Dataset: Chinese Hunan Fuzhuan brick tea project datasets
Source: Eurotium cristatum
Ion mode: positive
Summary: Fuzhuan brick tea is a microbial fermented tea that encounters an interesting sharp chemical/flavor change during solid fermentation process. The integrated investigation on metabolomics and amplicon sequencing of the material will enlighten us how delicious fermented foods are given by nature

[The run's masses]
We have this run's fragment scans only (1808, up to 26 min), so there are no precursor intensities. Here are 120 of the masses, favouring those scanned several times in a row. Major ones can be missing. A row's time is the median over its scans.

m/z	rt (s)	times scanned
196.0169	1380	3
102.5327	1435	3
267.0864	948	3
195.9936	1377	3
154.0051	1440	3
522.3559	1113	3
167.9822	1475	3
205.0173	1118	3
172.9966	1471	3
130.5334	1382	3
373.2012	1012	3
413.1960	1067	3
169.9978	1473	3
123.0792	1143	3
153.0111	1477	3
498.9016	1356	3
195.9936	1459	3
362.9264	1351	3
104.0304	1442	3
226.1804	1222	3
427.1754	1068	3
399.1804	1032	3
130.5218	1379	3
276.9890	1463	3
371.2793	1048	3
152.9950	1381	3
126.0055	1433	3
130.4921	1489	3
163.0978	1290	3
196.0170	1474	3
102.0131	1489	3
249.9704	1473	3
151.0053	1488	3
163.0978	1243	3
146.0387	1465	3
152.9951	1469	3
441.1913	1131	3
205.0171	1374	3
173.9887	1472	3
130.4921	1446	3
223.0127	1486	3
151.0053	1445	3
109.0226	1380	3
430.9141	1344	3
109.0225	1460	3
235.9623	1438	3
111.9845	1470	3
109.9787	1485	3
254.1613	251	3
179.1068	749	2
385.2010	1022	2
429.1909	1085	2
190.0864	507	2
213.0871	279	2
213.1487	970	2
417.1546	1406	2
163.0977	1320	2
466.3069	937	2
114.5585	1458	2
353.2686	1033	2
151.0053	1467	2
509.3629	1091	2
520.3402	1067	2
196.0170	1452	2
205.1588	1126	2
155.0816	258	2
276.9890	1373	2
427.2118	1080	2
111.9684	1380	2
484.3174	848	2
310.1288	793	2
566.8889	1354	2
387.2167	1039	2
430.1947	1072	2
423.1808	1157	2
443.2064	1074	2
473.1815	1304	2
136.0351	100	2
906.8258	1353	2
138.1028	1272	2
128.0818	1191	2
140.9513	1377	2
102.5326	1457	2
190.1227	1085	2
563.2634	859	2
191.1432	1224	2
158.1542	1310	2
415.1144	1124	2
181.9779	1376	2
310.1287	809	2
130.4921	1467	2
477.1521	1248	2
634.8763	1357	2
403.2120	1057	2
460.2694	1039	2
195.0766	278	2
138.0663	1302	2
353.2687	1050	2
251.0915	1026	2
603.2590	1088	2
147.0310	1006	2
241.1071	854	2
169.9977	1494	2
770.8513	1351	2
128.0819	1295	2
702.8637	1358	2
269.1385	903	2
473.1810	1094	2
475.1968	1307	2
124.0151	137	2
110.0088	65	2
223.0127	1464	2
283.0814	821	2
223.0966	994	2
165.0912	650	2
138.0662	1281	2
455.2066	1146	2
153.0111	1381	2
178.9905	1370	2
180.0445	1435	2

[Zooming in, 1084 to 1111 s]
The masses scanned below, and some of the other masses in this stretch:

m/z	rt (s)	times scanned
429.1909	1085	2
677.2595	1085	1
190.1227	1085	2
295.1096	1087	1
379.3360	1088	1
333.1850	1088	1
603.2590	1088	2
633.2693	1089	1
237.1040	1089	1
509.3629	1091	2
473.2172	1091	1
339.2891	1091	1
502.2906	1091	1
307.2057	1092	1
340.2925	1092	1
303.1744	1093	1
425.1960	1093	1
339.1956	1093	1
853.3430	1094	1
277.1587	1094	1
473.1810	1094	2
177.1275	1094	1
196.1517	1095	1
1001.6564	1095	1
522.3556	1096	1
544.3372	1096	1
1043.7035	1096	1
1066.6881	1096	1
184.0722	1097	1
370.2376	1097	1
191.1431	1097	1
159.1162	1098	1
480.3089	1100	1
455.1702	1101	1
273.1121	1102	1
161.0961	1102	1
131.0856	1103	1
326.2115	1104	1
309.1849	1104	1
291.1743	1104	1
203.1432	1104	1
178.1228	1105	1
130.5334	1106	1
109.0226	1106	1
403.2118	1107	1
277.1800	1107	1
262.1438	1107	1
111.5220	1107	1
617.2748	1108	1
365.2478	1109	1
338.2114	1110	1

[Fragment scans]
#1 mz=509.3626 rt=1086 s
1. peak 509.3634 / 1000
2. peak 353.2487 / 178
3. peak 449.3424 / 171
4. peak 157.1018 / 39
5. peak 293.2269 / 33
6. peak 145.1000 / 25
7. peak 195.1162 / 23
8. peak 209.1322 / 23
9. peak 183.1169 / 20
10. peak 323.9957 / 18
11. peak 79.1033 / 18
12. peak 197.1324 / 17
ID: Tentative composition C33H49O4+.
Peaks: m/z 157.1018 C12H13+; m/z 183.1169 C14H15+; m/z 195.1162 C15H15+; m/z 197.1324 C15H17+; m/z 209.1322 C16H17+; m/z 293.2269 C22H29+; m/z 353.2487 C24H33O2+ (C9H16O2 lost); m/z 449.3424 C31H45O2+ (C2H4O2 lost); m/z 509.3634 precursor

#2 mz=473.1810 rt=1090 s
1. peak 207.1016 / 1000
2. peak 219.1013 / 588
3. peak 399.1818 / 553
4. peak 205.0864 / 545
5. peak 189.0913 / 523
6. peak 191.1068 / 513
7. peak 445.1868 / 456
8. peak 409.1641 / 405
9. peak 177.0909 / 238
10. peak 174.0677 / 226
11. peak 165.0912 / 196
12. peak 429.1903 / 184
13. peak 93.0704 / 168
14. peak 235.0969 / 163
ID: Tentative composition C25H29O9+.
Peaks: m/z 93.0704 C7H9+; m/z 165.0912 C10H13O2+; m/z 174.0677 C11H10O2+•; m/z 177.0909 C11H13O2+; m/z 189.0913 C12H13O2+; m/z 191.1068 C12H15O2+; m/z 205.0864 C12H13O3+; m/z 207.1016 C12H15O3+; m/z 219.1013 C13H15O3+; m/z 235.0969 C13H15O4+; m/z 399.1818 C23H27O6+ (C2H2O3 lost); m/z 445.1868 C24H29O8+ (CO lost)

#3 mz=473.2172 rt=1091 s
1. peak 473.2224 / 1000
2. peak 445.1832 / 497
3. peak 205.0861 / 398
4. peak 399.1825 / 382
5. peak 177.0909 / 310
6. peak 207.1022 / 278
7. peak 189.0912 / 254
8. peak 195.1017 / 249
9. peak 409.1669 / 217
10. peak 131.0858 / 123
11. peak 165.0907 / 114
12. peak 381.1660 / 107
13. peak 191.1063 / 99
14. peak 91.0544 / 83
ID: Low-mass fragments fit 131.0858 C10H11+, 91.0544 C7H7+.

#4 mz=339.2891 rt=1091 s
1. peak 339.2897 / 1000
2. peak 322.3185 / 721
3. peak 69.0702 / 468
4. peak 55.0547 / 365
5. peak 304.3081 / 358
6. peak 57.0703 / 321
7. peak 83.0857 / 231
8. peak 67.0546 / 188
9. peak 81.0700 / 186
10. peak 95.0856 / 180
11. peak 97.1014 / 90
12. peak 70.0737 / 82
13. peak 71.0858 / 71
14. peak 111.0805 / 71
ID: Ion formula C21H39O3+; adduct and structure open.
Peaks: m/z 55.0547 C4H7+; m/z 57.0703 C4H9+; m/z 67.0546 C5H7+; m/z 69.0702 C5H9+; m/z 71.0858 C5H11+; m/z 81.0700 C6H9+; m/z 83.0857 C6H11+; m/z 95.0856 C7H11+; m/z 97.1014 C7H13+; m/z 111.0805 C7H11O+; m/z 339.2897 precursor

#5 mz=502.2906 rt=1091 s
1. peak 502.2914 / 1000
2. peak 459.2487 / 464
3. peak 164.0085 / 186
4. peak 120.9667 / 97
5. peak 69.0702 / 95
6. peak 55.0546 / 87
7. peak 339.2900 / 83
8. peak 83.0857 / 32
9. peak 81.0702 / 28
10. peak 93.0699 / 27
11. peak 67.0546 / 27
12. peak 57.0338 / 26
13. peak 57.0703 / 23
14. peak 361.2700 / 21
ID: Likely formula C23H46NO7P ([M+Na]+, ion C23H46NNaO7P+). Class: Glycerophospholipids.
Peaks: m/z 55.0546 C4H7+; m/z 57.0338 C3H5O+; m/z 57.0703 C4H9+; m/z 67.0546 C5H7+; m/z 69.0702 C5H9+; m/z 81.0702 C6H9+; m/z 83.0857 C6H11+; m/z 93.0699 C7H9+; m/z 164.0085 C2H8NNaO4P+; m/z 339.2900 C21H39O3+ (C2H7NNaO4P lost); m/z 459.2487 C21H41NaO7P+ (C2H5N lost); m/z 502.2914 precursor

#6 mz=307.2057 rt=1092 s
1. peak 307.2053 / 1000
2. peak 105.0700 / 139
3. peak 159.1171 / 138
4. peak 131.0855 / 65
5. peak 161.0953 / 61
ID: Likely formula C22H26O ([M+H]+, ion C22H27O+).
Candidates for C22H26O [M+H]+, with the chance of each: 1-methyl-4-[1-(2-phenylcyclohexyl)oxyprop-1-en-2-yl]benzene, CC(=COC1CCCCC1c1ccccc1)c1ccc(C)cc1, p=0.11; 1,3-bis(4-ethylphenyl)hexa-1,3-dien-1-ol, CCC=C(C=C(O)c1ccc(CC)cc1)c1ccc(CC)cc1, p=0.03; not listed, p=0.86
Peaks: m/z 105.0700 C8H9+; m/z 131.0855 C10H11+ (C12H16O lost); m/z 159.1171 C12H15+ (C10H12O lost); m/z 307.2053 precursor

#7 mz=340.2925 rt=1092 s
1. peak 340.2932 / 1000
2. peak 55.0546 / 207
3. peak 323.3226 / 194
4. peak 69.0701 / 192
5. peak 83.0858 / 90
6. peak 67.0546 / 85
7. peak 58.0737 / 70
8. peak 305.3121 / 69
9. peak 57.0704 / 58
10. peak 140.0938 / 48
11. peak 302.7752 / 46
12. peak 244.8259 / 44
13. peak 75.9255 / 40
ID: Ion formula C21H39O3+; adduct and structure open. The selected precursor is its M+1 isotope peak.

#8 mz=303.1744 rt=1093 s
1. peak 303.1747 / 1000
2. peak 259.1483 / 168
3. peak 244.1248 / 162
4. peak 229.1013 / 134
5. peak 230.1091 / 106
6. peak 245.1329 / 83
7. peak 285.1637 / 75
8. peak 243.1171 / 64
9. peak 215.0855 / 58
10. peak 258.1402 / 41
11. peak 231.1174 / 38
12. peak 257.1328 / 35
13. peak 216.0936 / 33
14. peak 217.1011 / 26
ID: Ion formula C22H23O+; adduct and structure open.
Peaks: m/z 215.0855 C17H11+ (C5H12O lost); m/z 216.0936 C17H12+•; m/z 217.1011 C17H13+ (C5H10O lost); m/z 229.1013 C18H13+ (C4H10O lost); m/z 230.1091 C18H14+•; m/z 231.1174 C18H15+ (C4H8O lost); m/z 243.1171 C19H15+ (C3H8O lost); m/z 244.1248 C19H16+•; m/z 245.1329 C19H17+ (C3H6O lost); m/z 257.1328 C20H17+ (C2H6O lost); m/z 258.1402 C20H18+•; m/z 259.1483 C20H19+ (C2H4O lost); m/z 285.1637 C22H21+ (H2O lost); m/z 303.1747 precursor

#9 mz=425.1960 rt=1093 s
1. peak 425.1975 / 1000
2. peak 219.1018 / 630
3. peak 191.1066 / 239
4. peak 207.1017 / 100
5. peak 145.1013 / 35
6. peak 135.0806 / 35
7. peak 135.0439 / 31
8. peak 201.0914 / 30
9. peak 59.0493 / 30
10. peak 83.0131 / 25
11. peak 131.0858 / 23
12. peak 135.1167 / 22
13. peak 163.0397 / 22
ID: Ion formula C25H29O6+; adduct and structure open.
Peaks: m/z 59.0493 C3H7O+; m/z 135.0439 C8H7O2+; m/z 135.0806 C9H11O+; m/z 145.1013 C11H13+; m/z 191.1066 C12H15O2+; m/z 201.0914 C13H13O2+; m/z 207.1017 C12H15O3+; m/z 219.1018 C13H15O3+; m/z 425.1975 precursor

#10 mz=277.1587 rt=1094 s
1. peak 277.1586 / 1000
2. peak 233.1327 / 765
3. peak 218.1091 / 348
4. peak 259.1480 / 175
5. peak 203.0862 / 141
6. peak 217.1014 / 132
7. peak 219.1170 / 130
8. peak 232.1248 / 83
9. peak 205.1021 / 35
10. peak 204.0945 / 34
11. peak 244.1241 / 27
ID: Ion formula C20H21O+; adduct and structure open.
Peaks: m/z 203.0862 C16H11+ (C4H10O lost); m/z 205.1021 C16H13+ (C4H8O lost); m/z 217.1014 C17H13+ (C3H8O lost); m/z 218.1091 C17H14+•; m/z 219.1170 C17H15+ (C3H6O lost); m/z 232.1248 C18H16+•; m/z 233.1327 C18H17+ (C2H4O lost); m/z 259.1480 C20H19+ (H2O lost); m/z 277.1586 precursor

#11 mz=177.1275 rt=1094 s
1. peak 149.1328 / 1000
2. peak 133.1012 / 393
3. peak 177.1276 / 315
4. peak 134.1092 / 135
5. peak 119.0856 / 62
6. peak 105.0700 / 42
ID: Ion formula C12H17O+; adduct and structure open. Class: Benzene and substituted derivatives.
Peaks: m/z 105.0700 C8H9+ (C4H8O lost); m/z 119.0856 C9H11+ (C3H6O lost); m/z 133.1012 C10H13+ (C2H4O lost); m/z 134.1092 C10H14+•; m/z 149.1328 C11H17+ (CO lost); m/z 177.1276 precursor

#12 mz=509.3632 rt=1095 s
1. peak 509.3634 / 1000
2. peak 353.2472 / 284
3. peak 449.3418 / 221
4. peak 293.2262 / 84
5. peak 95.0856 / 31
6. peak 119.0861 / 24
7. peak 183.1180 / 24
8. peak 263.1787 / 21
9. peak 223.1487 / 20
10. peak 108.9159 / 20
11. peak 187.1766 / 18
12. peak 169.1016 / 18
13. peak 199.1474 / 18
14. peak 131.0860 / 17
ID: Tentatively dehydropachymic acid, C=C(CCC(C(=O)O)C1C(O)CC2(C)C3=CCC4C(C)(CCC(OC(C)=O)C4(C)C)C3=CCC12C)C(C)C (C33H50O5, [M+H-H2O]+).
Candidates for C33H50O5 [M+H-H2O]+, with the chance of each: dehydropachymic acid, C=C(CCC(C(=O)O)C1C(O)CC2(C)C3=CCC4C(C)(CCC(OC(C)=O)C4(C)C)C3=CCC12C)C(C)C, p=0.52; not listed, p=0.48
Peaks: m/z 95.0856 C7H11+; m/z 119.0861 C9H11+; m/z 131.0860 C10H11+; m/z 169.1016 C13H13+; m/z 183.1180 C14H15+; m/z 223.1487 C17H19+; m/z 293.2262 C22H29+; m/z 353.2472 C24H33O2+ (C9H16O2 lost); m/z 449.3418 C31H45O2+ (C2H4O2 lost); m/z 509.3634 precursor

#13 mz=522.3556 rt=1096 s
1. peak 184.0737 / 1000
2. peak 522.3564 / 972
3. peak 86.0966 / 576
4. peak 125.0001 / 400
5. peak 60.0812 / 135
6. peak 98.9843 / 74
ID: [M+H]+ of LPC 18:1, C26H52NO7P (rule-based lipid annotation).
Peaks: m/z 60.0812 C3H10N+; m/z 86.0966 C5H12N+; m/z 98.9843 H4O4P+; m/z 125.0001 C2H6O4P+; m/z 184.0737 C5H15NO4P+; m/z 522.3564 precursor

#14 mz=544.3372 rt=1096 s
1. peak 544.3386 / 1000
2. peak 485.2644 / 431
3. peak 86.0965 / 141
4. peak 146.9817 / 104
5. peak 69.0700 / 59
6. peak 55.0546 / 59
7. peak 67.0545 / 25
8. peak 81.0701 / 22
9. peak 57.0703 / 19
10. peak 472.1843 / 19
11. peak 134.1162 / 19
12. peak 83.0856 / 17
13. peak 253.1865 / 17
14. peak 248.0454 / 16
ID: Appears at about the same time as scan 13, and the two masses fit one molecule, C26H52NO7P, as [M+H]+ there and [M+Na]+ here. The ion is then C26H52NNaO7P+.
Peaks: m/z 55.0546 C4H7+; m/z 57.0703 C4H9+; m/z 67.0545 C5H7+; m/z 69.0700 C5H9+; m/z 81.0701 C6H9+; m/z 86.0965 C5H12N+; m/z 146.9817 C2H5NaO4P+; m/z 485.2644 C23H43NaO7P+ (C3H9N lost); m/z 544.3386 precursor

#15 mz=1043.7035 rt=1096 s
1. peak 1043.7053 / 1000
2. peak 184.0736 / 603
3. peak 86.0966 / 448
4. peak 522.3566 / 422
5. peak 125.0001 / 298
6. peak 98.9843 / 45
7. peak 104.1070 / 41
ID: Comes out with scan 13, and together they fit one molecule, C26H52NO7P, as [M+H]+ there and [2M+H]+ here. Likely the lipid LPC 18:1 (C26H52NO7P, [2M+H]+). Another ion of the same compound would help confirm this.
Peaks: m/z 86.0966 C5H12N+; m/z 98.9843 H4O4P+; m/z 104.1070 C5H14NO+; m/z 125.0001 C2H6O4P+; m/z 184.0736 C5H15NO4P+; m/z 1043.7053 precursor

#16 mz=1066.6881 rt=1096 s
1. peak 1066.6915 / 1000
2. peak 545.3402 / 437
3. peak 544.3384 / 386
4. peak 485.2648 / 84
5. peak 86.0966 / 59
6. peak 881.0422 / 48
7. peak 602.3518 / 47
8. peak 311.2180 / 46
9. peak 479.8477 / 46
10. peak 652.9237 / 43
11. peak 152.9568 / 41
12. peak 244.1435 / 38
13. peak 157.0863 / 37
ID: Low-mass fragments fit 157.0863 C8H13O3+, 86.0966 C5H12N+.

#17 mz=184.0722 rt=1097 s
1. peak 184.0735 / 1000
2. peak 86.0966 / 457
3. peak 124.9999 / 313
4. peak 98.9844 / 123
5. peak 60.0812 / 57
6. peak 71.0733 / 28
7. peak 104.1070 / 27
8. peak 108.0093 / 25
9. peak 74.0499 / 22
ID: Mass differences fit C3H9N to 124.9999, H3PO4 to 86.0966. Low-mass fragments fit 104.1070 C5H14NO+, 86.0966 C5H12N+, 60.0812 C3H10N+.

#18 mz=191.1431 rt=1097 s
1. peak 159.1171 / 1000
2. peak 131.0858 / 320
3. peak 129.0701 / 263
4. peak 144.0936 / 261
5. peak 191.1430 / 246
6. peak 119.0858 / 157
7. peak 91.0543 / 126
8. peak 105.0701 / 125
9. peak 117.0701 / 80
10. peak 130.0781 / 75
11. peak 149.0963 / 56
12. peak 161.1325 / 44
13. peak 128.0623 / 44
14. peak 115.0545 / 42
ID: Ion formula C13H19O+; adduct and structure open. Class: Benzene and substituted derivatives.
Peaks: m/z 91.0543 C7H7+ (C6H12O lost); m/z 105.0701 C8H9+ (C5H10O lost); m/z 117.0701 C9H9+ (C4H10O lost); m/z 119.0858 C9H11+ (C4H8O lost); m/z 129.0701 C10H9+; m/z 131.0858 C10H11+ (C3H8O lost); m/z 144.0936 C11H12+•; m/z 149.0963 C10H13O+ (C3H6 lost); m/z 159.1171 C12H15+ (CH4O lost); m/z 161.1325 C12H17+ (CH2O lost); m/z 191.1430 precursor

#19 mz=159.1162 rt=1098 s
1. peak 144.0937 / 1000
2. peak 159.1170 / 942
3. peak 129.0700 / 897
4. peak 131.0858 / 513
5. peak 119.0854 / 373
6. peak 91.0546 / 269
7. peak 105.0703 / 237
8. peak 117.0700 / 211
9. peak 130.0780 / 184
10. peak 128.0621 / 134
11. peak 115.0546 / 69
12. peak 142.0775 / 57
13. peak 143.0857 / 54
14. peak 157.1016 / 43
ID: Ion formula C12H15+; adduct and structure open.
Peaks: m/z 91.0546 C7H7+ (C5H8 lost); m/z 105.0703 C8H9+ (C4H6 lost); m/z 115.0546 C9H7+ (C3H8 lost); m/z 117.0700 C9H9+ (C3H6 lost); m/z 119.0854 C9H11+ (C3H4 lost); m/z 129.0700 C10H9+ (C2H6 lost); m/z 130.0780 C10H10+•; m/z 131.0858 C10H11+ (C2H4 lost); m/z 143.0857 C11H11+ (CH4 lost); m/z 144.0937 C11H12+•; m/z 159.1170 precursor

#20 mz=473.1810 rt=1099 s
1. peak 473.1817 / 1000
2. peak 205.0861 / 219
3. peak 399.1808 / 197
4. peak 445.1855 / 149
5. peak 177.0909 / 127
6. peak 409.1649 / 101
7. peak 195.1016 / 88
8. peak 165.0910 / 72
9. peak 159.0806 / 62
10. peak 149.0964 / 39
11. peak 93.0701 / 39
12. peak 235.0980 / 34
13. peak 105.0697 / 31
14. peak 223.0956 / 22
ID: Tentative composition C25H29O9+. This scan alone may not settle the call.
Peaks: m/z 93.0701 C7H9+; m/z 105.0697 C8H9+; m/z 149.0964 C10H13O+; m/z 159.0806 C11H11O+; m/z 165.0910 C10H13O2+; m/z 177.0909 C11H13O2+; m/z 195.1016 C11H15O3+; m/z 205.0861 C12H13O3+; m/z 399.1808 C23H27O6+ (C2H2O3 lost); m/z 409.1649 C24H25O6+ (CH2O2 + H2O lost); m/z 445.1855 C24H29O8+ (CO lost); m/z 473.1817 precursor

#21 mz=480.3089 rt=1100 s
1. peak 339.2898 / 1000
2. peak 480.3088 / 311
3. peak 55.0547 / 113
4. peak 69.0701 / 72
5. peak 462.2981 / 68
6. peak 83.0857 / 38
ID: Level 3: LPE 18:1 | C23H46NO7P | [M+H]+.
Peaks: m/z 55.0547 C4H7+; m/z 69.0701 C5H9+; m/z 339.2898 C21H39O3+ (C2H8NO4P lost); m/z 462.2981 C23H45NO6P+ (H2O lost); m/z 480.3088 precursor

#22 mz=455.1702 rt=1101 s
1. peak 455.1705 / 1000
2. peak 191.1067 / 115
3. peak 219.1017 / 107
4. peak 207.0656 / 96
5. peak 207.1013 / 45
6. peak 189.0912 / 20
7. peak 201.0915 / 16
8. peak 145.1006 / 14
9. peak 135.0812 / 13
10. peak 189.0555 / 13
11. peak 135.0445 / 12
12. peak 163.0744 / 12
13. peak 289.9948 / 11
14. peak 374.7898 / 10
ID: Tentative composition C25H27O8+.
Peaks: m/z 135.0445 C8H7O2+; m/z 135.0812 C9H11O+; m/z 145.1006 C11H13+; m/z 189.0555 C11H9O3+; m/z 189.0912 C12H13O2+; m/z 191.1067 C12H15O2+; m/z 201.0915 C13H13O2+; m/z 207.0656 C11H11O4+; m/z 207.1013 C12H15O3+; m/z 219.1017 C13H15O3+; m/z 455.1705 precursor

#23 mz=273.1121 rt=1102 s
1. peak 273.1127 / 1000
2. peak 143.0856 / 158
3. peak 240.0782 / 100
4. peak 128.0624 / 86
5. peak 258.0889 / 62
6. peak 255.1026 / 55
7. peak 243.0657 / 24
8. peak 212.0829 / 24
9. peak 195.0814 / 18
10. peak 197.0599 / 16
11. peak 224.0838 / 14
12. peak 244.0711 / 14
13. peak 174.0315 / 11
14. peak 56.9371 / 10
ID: Likely formula C16H16O4 ([M+H]+, ion C16H17O4+).
Candidates for C16H16O4 [M+H]+, with the chance of each: COc1cc(O)c2c(O)c3c(cc2c1)CC(C)CC3=O, p=0.16; 6,10-dimethoxy-3-methyl-3,4-dihydrobenzo[g]isochromen-1-one, COc1cccc2c(OC)c3c(cc12)CC(C)OC3=O, p=0.11; COc1cc(O)cc2cc3c(c(O)c12)C(=O)CC(C)C3, p=0.11; COc1cccc2c(O)c3c(c(O)c12)C(=O)CC(C)C3, p=0.07; not listed, p=0.55
Peaks: m/z 128.0624 C10H8+•; m/z 143.0856 C11H11+ (C5H6O4 lost); m/z 195.0814 C14H11O+ (C2H6O3 lost); m/z 197.0599 C13H9O2+ (C3H8O2 lost); m/z 212.0829 C14H12O2+•; m/z 240.0782 C15H12O3+•; m/z 243.0657 C14H11O4+ (C2H6 lost); m/z 255.1026 C16H15O3+ (H2O lost); m/z 258.0889 C15H14O4+•; m/z 273.1127 precursor

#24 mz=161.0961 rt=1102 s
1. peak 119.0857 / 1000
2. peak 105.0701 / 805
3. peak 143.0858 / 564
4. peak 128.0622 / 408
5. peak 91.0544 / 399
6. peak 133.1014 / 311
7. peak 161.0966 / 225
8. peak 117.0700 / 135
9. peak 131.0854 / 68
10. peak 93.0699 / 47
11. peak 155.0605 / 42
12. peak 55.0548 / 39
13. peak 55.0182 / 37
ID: Ion formula C11H13O+; adduct and structure open.
Peaks: m/z 91.0544 C7H7+ (C4H6O lost); m/z 93.0699 C7H9+ (C4H4O lost); m/z 105.0701 C8H9+ (C3H4O lost); m/z 117.0700 C9H9+ (C2H4O lost); m/z 119.0857 C9H11+ (C2H2O lost); m/z 128.0622 C10H8+•; m/z 131.0854 C10H11+ (CH2O lost); m/z 133.1014 C10H13+ (CO lost); m/z 143.0858 C11H11+ (H2O lost); m/z 161.0966 precursor

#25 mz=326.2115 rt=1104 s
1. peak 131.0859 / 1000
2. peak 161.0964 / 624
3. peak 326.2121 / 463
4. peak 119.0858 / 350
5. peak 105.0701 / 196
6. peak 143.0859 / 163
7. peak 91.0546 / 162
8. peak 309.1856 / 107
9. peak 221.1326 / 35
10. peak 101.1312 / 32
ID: Ion formula C21H28NO2+; adduct and structure open. Class: Benzene and substituted derivatives.
Peaks: m/z 91.0546 C7H7+; m/z 105.0701 C8H9+; m/z 119.0858 C9H11+; m/z 131.0859 C10H11+ (C11H17NO2 lost); m/z 143.0859 C11H11+ (C10H17NO2 lost); m/z 161.0964 C11H13O+ (C10H15NO lost); m/z 309.1856 C21H25O2+ (NH3 lost); m/z 326.2121 precursor

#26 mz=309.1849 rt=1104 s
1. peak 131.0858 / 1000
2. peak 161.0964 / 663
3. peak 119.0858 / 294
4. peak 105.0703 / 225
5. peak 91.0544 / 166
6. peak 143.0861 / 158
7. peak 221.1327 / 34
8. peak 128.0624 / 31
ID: Likely formula C21H24O2 ([M+H]+, ion C21H25O2+).
Peaks: m/z 91.0544 C7H7+; m/z 105.0703 C8H9+; m/z 119.0858 C9H11+ (C12H14O2 lost); m/z 131.0858 C10H11+ (C11H14O2 lost); m/z 143.0861 C11H11+ (C10H14O2 lost); m/z 161.0964 C11H13O+ (C10H12O lost)

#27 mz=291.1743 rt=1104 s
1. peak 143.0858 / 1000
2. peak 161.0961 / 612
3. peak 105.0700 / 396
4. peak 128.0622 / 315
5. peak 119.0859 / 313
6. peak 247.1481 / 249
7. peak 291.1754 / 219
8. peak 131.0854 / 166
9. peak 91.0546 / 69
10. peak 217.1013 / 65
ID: Comes out with scan 26, and together they fit one molecule, C21H24O2, as [M+H]+ there and [M+H-H2O]+ here. That would make the ion C21H23O+.
Peaks: m/z 91.0546 C7H7+; m/z 105.0700 C8H9+ (C13H14O lost); m/z 119.0859 C9H11+ (C12H12O lost); m/z 128.0622 C10H8+•; m/z 131.0854 C10H11+ (C11H12O lost); m/z 143.0858 C11H11+ (C10H12O lost); m/z 161.0961 C11H13O+ (C10H10 lost); m/z 217.1013 C17H13+ (C4H10O lost); m/z 247.1481 C19H19+ (C2H4O lost); m/z 291.1754 precursor

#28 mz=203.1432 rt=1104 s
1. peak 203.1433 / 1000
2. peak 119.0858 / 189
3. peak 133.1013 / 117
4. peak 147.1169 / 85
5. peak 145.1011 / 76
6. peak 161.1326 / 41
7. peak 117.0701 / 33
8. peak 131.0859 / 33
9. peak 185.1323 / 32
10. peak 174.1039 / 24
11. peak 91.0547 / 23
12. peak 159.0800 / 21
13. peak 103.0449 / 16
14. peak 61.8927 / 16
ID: Ion formula C14H19O+; adduct and structure open.
Peaks: m/z 91.0547 C7H7+ (C7H12O lost); m/z 117.0701 C9H9+ (C5H10O lost); m/z 119.0858 C9H11+ (C5H8O lost); m/z 131.0859 C10H11+ (C4H8O lost); m/z 133.1013 C10H13+ (C4H6O lost); m/z 145.1011 C11H13+ (C3H6O lost); m/z 147.1169 C11H15+ (C3H4O lost); m/z 159.0800 C11H11O+ (C3H8 lost); m/z 161.1326 C12H17+ (C2H2O lost); m/z 174.1039 C12H14O+•; m/z 185.1323 C14H17+ (H2O lost); m/z 203.1433 precursor

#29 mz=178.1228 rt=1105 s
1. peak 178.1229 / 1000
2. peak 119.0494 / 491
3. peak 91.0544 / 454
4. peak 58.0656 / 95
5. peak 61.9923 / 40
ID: Ion formula C11H16NO+; adduct and structure open.
Candidates for C11H16NO [M]+, with the chance of each: trimethyl(phenacyl)azanium, C[N+](C)(C)CC(=O)c1ccccc1, p=0.26; not listed, p=0.74
Peaks: m/z 58.0656 C3H8N+ (C8H8O lost); m/z 91.0544 C7H7+ (C4H9NO lost); m/z 119.0494 C8H7O+ (C3H9N lost); m/z 178.1229 precursor

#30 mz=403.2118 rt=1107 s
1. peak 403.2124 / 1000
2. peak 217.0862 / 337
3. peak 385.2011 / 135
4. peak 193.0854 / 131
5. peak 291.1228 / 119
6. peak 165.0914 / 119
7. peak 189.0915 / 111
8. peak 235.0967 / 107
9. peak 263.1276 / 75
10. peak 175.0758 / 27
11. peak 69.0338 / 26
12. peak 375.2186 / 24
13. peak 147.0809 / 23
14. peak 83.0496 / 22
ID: Ion formula C23H31O6+; adduct and structure open.
Peaks: m/z 69.0338 C4H5O+; m/z 83.0496 C5H7O+; m/z 147.0809 C10H11O+; m/z 165.0914 C10H13O2+; m/z 175.0758 C11H11O2+; m/z 189.0915 C12H13O2+; m/z 193.0854 C11H13O3+; m/z 217.0862 C13H13O3+ (C10H18O3 lost); m/z 235.0967 C13H15O4+ (C10H16O2 lost); m/z 263.1276 C15H19O4+ (C8H12O2 lost); m/z 291.1228 C16H19O5+ (C7H12O lost); m/z 385.2011 C23H29O5+ (H2O lost); m/z 403.2124 precursor

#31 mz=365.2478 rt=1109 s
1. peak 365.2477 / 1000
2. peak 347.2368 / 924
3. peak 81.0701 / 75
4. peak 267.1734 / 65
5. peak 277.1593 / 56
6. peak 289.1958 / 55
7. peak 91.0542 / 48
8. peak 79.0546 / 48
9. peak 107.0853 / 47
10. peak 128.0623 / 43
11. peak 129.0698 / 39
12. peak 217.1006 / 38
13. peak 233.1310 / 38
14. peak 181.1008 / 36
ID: Ion formula C25H33O2+; adduct and structure open.
Peaks: m/z 79.0546 C6H7+; m/z 81.0701 C6H9+; m/z 91.0542 C7H7+; m/z 107.0853 C8H11+; m/z 129.0698 C10H9+; m/z 277.1593 C20H21O+ (C5H12O lost); m/z 289.1958 C22H25+ (C3H8O2 lost); m/z 347.2368 C25H31O+ (H2O lost); m/z 365.2477 precursor

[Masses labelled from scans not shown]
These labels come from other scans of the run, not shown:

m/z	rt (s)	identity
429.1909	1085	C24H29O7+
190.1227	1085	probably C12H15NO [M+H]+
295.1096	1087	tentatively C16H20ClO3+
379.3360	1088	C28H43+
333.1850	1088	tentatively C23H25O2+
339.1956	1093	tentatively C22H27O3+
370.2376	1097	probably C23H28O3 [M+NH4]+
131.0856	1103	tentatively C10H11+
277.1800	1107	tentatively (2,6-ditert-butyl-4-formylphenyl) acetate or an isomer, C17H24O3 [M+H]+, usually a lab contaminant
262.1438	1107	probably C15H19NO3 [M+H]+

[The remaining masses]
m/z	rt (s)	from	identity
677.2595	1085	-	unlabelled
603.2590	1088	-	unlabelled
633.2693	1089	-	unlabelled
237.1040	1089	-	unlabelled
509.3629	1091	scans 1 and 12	tentatively dehydropachymic acid, C33H50O5 [M+H-H2O]+
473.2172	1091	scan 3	unlabelled
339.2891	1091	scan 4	C21H39O3+
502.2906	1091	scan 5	probably C23H46NO7P [M+Na]+
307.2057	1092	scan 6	probably C22H26O [M+H]+
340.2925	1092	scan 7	perhaps an isotope peak of C21H39O3+
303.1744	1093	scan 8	C22H23O+
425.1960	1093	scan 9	C25H29O6+
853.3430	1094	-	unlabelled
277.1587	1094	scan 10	C20H21O+
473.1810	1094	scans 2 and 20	tentatively C25H29O9+
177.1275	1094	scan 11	C12H17O+
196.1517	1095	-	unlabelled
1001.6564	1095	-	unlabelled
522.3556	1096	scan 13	LPC 18:1, C26H52NO7P [M+H]+
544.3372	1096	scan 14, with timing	probably [M+Na]+ of the molecule that gives 522.3556 (LPC 18:1)
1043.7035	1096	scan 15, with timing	probably [2M+H]+ of the molecule that gives 522.3556 (LPC 18:1)
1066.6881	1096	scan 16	unlabelled
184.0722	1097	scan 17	unlabelled
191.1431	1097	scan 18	C13H19O+
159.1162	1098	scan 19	C12H15+
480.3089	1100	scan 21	LPE 18:1, C23H46NO7P [M+H]+
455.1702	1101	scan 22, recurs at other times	tentatively C25H27O8+ (perhaps background, or a peak's tail)
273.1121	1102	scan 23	probably C16H16O4 [M+H]+
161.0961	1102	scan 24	C11H13O+
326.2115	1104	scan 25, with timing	probably [M+NH4]+ of the molecule that gives 309.1849 (C21H24O2)
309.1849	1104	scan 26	probably C21H24O2 [M+H]+
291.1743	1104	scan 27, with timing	probably [M+H-H2O]+ of the molecule that gives 309.1849 (C21H24O2)
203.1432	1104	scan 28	C14H19O+
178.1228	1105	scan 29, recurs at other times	C11H16NO+ (perhaps background, or a peak's tail)
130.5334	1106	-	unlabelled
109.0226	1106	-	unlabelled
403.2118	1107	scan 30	C23H31O6+
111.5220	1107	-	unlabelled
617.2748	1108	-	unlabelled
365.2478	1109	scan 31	C25H33O2+
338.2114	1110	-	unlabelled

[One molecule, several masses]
- At 1096 s, 3 masses probably come from one molecule, LPC 18:1 (C26H52NO7P): 522.3556 [M+H]+, 544.3372 [M+Na]+ and 1043.7035 [2M+H]+.
- At 1104 s, 3 masses probably come from one molecule, C21H24O2: 309.1849 [M+H]+, 326.2115 [M+NH4]+ and 291.1743 [M+H-H2O]+.